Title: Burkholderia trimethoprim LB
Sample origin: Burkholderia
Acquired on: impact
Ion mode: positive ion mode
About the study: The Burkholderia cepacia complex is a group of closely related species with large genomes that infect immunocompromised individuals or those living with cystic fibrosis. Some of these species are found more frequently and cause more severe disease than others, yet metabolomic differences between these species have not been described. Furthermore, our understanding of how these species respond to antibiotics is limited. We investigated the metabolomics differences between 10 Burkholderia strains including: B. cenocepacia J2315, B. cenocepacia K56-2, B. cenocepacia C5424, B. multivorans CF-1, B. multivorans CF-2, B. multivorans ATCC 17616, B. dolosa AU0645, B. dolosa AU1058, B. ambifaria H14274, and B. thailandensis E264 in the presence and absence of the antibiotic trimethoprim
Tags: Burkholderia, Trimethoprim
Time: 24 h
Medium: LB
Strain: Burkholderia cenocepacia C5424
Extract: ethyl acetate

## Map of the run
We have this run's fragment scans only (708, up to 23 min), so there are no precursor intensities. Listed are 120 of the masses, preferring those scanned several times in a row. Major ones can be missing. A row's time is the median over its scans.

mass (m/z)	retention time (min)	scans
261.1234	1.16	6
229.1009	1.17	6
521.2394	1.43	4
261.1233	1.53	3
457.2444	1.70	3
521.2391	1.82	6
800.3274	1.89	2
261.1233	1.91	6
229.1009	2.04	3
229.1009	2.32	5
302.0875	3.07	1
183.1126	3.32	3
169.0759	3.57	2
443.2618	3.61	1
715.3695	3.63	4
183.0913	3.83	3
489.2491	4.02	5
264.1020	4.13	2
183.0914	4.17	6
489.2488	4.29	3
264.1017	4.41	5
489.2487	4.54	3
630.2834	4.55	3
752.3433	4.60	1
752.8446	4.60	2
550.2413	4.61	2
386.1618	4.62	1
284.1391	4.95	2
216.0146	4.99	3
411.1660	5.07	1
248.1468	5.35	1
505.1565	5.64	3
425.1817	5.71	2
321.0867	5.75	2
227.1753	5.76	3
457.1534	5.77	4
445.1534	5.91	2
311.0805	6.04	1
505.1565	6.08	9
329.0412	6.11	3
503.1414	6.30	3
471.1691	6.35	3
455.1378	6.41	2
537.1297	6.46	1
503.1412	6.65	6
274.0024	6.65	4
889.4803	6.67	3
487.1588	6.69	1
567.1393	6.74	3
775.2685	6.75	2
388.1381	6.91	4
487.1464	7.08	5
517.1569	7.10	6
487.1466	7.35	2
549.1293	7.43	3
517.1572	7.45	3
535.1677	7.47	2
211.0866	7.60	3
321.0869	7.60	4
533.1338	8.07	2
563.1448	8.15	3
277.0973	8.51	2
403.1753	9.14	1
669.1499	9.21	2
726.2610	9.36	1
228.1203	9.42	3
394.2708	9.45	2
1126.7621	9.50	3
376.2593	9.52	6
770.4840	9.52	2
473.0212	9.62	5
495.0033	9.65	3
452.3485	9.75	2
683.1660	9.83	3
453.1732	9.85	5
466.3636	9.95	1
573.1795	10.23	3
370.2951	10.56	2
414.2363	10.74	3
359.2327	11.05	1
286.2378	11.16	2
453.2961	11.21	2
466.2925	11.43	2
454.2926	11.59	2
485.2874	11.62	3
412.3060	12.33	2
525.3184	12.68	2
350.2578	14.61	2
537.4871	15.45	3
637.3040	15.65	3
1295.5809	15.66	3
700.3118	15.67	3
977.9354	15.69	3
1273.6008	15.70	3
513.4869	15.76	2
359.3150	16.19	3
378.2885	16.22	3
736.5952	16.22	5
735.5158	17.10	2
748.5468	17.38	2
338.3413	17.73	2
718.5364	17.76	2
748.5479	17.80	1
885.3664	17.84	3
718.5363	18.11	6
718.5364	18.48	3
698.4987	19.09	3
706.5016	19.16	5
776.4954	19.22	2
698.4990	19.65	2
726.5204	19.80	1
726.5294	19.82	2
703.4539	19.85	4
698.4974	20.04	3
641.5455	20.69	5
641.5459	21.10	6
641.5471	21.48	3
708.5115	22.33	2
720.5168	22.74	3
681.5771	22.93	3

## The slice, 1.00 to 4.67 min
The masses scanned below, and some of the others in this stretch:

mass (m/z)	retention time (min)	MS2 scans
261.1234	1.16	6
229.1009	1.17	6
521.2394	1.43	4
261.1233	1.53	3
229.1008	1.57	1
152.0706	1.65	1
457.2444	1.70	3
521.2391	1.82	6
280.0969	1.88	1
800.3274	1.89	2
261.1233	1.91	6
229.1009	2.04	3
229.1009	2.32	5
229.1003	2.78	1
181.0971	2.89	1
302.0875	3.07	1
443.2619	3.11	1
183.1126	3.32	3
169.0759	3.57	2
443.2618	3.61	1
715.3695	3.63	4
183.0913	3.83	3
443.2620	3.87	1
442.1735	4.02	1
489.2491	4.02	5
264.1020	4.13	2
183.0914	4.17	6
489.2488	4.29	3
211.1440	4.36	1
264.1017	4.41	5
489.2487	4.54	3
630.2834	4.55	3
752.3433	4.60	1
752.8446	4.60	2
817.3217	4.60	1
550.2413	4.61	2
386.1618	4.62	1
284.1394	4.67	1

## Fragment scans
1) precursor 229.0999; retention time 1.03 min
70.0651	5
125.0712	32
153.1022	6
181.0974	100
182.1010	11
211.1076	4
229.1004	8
Tentatively cyclo(methionylpropyl), CSCCC1NC(=O)C2CCCN2C1=O or a related isomer (C10H16N2O2S, [M+H]+). Estimated probability 0.60.
Annotated peaks:
70.0651: C4H8N+
125.0712: C6H9N2O+
153.1022: C8H13N2O+ loss of C2H4OS
181.0974: C9H13N2O2+ loss of CH4S
229.1004: C10H17N2O2S+ (precursor)

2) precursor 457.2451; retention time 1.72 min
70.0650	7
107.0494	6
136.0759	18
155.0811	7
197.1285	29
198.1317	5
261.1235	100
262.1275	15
Tentatively Mabetailiamide, CC(C)C1NC(=O)C2CCCN2C(=O)C(Cc2ccc(O)cc2)NC(=O)C2CCCN2C1=O or a related isomer (C24H32N4O5, [M+H]+). Estimated probability 0.60. Class: Carboxylic acids and derivatives.
Annotated peaks:
70.0650: C4H8N+
107.0494: C7H7O+
136.0759: C8H10NO+
155.0811: C7H11N2O2+
197.1285: C10H17N2O2+
261.1235: C14H17N2O3+

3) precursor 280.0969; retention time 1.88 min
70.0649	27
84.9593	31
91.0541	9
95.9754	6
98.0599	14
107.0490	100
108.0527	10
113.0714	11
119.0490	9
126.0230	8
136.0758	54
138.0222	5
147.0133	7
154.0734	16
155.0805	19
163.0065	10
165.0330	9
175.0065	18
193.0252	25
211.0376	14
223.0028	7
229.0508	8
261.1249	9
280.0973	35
Small ions: 113.0714 C5H9N2O+, 107.0490 C7H7O+, 98.0599 C5H8NO+, 91.0541 C7H7+, 70.0649 C4H8N+. Formula: undetermined. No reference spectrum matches.

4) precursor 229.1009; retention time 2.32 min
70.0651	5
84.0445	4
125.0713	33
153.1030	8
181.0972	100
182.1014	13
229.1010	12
Tentatively cyclo(methionylpropyl), CSCCC1NC(=O)C2CCCN2C1=O or a related isomer (C10H16N2O2S, [M+H]+). Estimated probability 0.60.
Annotated peaks:
70.0651: C4H8N+
84.0445: C4H6NO+
125.0713: C6H9N2O+
153.1030: C8H13N2O+ loss of C2H4OS
181.0972: C9H13N2O2+ loss of CH4S
229.1010: C10H17N2O2S+ (precursor)

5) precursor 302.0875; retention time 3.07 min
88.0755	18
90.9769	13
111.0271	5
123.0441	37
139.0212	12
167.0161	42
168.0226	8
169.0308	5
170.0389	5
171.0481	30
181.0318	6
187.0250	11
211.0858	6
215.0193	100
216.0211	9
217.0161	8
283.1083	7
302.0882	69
Tentative composition C13H20NO3S2+. Estimated probability 0.60.
Annotated peaks:
88.0755: C4H10NO+
111.0271: C6H7S+
123.0441: C7H7O2+
139.0212: C7H7OS+
167.0161: C8H7O2S+
169.0308: C8H9O2S+
171.0481: C8H11O2S+
181.0318: C9H9O2S+
187.0250: C8H11OS2+
215.0193: C9H11O2S2+ loss of C4H9NO
302.0882: C13H20NO3S2+ (precursor)

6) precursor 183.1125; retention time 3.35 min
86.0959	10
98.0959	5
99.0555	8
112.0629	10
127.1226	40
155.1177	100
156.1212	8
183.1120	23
C9H15N2O2+; most likely C9H14N2O2 as [M+H]+. No structure assigned. Estimated probability 0.78.
Chance of each structure for C9H14N2O2 [M+H]+:
0.25 Cyclo(dehydroala-Leu), C=C1NC(=O)C(CC(C)C)NC1=O
0.04 Brevibactin B, CC=C1NC(=O)C(C(C)C)NC1=O
0.71 something else
Annotated peaks:
86.0959: C5H12N+ loss of C4H3NO2
98.0959: C6H12N+ loss of C3H3NO2
99.0555: C4H7N2O+ loss of C5H8O
127.1226: C7H15N2+ loss of C2O2
155.1177: C8H15N2O+ loss of CO
183.1120: C9H15N2O2+ (precursor)

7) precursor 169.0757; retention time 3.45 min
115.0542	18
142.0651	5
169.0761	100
Tentatively Norharman, c1ccc2c(c1)[nH]c1cnccc12 (C11H8N2, [M+H]+). Estimated probability 0.54. Class: Indoles and derivatives.
Chance of each structure for C11H8N2 [M+H]+:
0.54 Norharman, c1ccc2c(c1)[nH]c1cnccc12
0.04 5-Carboline, c1ccc2c(c1)[nH]c1ccncc12
0.42 something else
Annotated peaks:
115.0542: C9H7+ loss of C2H2N2
142.0651: C10H8N+ loss of HCN
169.0761: C11H9N2+ (precursor)

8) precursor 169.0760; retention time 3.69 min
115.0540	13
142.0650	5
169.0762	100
Tentatively Norharman, c1ccc2c(c1)[nH]c1cnccc12 (C11H8N2, [M+H]+). Estimated probability 0.54.
Chance of each structure for C11H8N2 [M+H]+:
0.54 Norharman, c1ccc2c(c1)[nH]c1cnccc12
0.04 5-Carboline, c1ccc2c(c1)[nH]c1ccncc12
0.42 something else
Annotated peaks:
115.0540: C9H7+ loss of C2H2N2
142.0650: C10H8N+ loss of HCN
169.0762: C11H9N2+ (precursor)

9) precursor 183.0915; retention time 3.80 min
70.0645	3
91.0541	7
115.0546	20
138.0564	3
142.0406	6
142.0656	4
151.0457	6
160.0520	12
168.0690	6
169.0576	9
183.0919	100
[M+H]+ of C12H10N2: Harman, Cc1nccc2c1[nH]c1ccccc12.

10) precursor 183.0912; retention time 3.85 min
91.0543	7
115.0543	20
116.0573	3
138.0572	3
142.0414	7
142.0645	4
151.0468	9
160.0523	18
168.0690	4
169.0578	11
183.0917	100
[M+H]+ of C12H10N2: Harman, Cc1nccc2c1[nH]c1ccccc12.

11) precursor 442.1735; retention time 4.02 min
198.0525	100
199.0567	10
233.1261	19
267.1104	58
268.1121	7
Formula candidates: C24H25N3NaO4+, score 0.24. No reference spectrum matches.

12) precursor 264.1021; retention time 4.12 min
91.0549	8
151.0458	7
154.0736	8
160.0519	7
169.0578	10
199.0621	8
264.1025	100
Tentative composition C17H14NO2+. A better scan would help confirm this.

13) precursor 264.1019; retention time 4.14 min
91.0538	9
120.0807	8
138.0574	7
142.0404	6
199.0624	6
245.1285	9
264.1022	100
Tentative composition C17H14NO2+. A better scan would help confirm this.

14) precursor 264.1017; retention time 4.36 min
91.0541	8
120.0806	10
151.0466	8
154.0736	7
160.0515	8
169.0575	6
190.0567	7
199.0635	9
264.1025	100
Tentative composition C17H14NO2+. A better scan would help confirm this.

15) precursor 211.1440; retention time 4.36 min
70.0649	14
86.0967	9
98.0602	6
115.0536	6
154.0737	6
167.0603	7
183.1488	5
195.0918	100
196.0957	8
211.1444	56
The ion is C11H19N2O2+. Much of the strong signal is not assigned to this ion.

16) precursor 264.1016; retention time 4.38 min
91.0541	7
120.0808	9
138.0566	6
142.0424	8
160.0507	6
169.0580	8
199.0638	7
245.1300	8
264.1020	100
Tentative composition C17H14NO2+. A better scan would help confirm this.

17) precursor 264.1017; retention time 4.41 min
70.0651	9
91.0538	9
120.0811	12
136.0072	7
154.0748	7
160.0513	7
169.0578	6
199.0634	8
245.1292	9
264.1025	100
Tentative composition C17H14NO2+. A better scan would help confirm this.

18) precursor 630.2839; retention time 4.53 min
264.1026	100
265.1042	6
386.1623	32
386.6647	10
Formula candidates: C32H44N3O8S+, score 0.09. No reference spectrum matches.

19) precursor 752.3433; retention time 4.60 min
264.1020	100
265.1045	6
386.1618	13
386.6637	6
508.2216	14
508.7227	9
Tentative composition C35H51N7NaO8S+. This ion alone may not settle the call. Estimated probability 0.51.

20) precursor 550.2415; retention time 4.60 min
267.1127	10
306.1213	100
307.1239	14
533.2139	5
C30H33N5NaO4+; most likely C30H33N5O4 as [M+Na]+. No structure assigned. Estimated probability 0.87. Class: Carboxylic acids and derivatives. This ion alone may not settle the call.
Annotated peaks:
267.1127: C16H15N2O2+
306.1213: C16H17N3NaO2+
533.2139: C30H30N4NaO4+ loss of NH3

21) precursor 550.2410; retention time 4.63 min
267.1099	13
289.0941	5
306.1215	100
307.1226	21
C30H33N5NaO4+; most likely C30H33N5O4 as [M+Na]+. No structure assigned. Estimated probability 0.86. Class: Carboxylic acids and derivatives. This ion alone may not settle the call.
Annotated peaks:
267.1099: C14H16N2NaO2+
306.1215: C16H17N3NaO2+

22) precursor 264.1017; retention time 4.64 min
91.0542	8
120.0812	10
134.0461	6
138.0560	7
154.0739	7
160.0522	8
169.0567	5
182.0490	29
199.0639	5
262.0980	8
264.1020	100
Small ions: 134.0461 C5H4N5+, 120.0812 C8H10N+, 91.0542 C7H7+. Formula: undetermined. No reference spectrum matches.

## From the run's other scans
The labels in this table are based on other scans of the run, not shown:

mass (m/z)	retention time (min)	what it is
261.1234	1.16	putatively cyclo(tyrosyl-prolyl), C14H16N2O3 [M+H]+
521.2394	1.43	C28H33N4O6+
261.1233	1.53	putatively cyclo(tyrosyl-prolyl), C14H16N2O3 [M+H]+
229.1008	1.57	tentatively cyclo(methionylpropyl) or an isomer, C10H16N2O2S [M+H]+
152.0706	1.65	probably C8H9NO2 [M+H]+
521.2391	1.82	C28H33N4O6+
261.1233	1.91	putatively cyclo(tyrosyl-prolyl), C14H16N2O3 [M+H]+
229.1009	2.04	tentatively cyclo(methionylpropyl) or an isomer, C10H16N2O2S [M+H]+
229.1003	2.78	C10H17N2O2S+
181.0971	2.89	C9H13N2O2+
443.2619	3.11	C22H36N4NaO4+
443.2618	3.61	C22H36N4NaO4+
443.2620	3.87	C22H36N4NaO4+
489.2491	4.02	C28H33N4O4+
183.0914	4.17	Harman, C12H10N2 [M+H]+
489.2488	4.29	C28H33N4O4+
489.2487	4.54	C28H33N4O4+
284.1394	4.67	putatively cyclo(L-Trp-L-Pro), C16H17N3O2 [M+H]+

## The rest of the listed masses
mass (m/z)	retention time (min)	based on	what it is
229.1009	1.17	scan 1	tentatively cyclo(methionylpropyl) or an isomer, C10H16N2O2S [M+H]+
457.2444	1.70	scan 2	tentatively Mabetailiamide or an isomer, C24H32N4O5 [M+H]+
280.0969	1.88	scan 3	unknown
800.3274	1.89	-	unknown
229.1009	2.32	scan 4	tentatively cyclo(methionylpropyl) or an isomer, C10H16N2O2S [M+H]+
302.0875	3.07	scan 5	tentatively C13H20NO3S2+
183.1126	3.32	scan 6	probably C9H14N2O2 [M+H]+
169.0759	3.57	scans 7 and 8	tentatively Norharman, C11H8N2 [M+H]+
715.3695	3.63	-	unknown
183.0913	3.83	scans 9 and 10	likely Harman, C12H10N2 [M+H]+
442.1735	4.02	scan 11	unknown
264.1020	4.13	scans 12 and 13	tentatively C17H14NO2+
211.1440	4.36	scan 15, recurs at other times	probably C11H19N2O2+ (the spectrum may be mixed) (perhaps background, or a peak's tail)
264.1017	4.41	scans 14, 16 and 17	tentatively C17H14NO2+
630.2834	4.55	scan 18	unknown
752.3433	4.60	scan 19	tentatively C35H51N7NaO8S+
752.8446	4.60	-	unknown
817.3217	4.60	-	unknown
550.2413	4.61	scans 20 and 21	probably C30H33N5O4 [M+Na]+
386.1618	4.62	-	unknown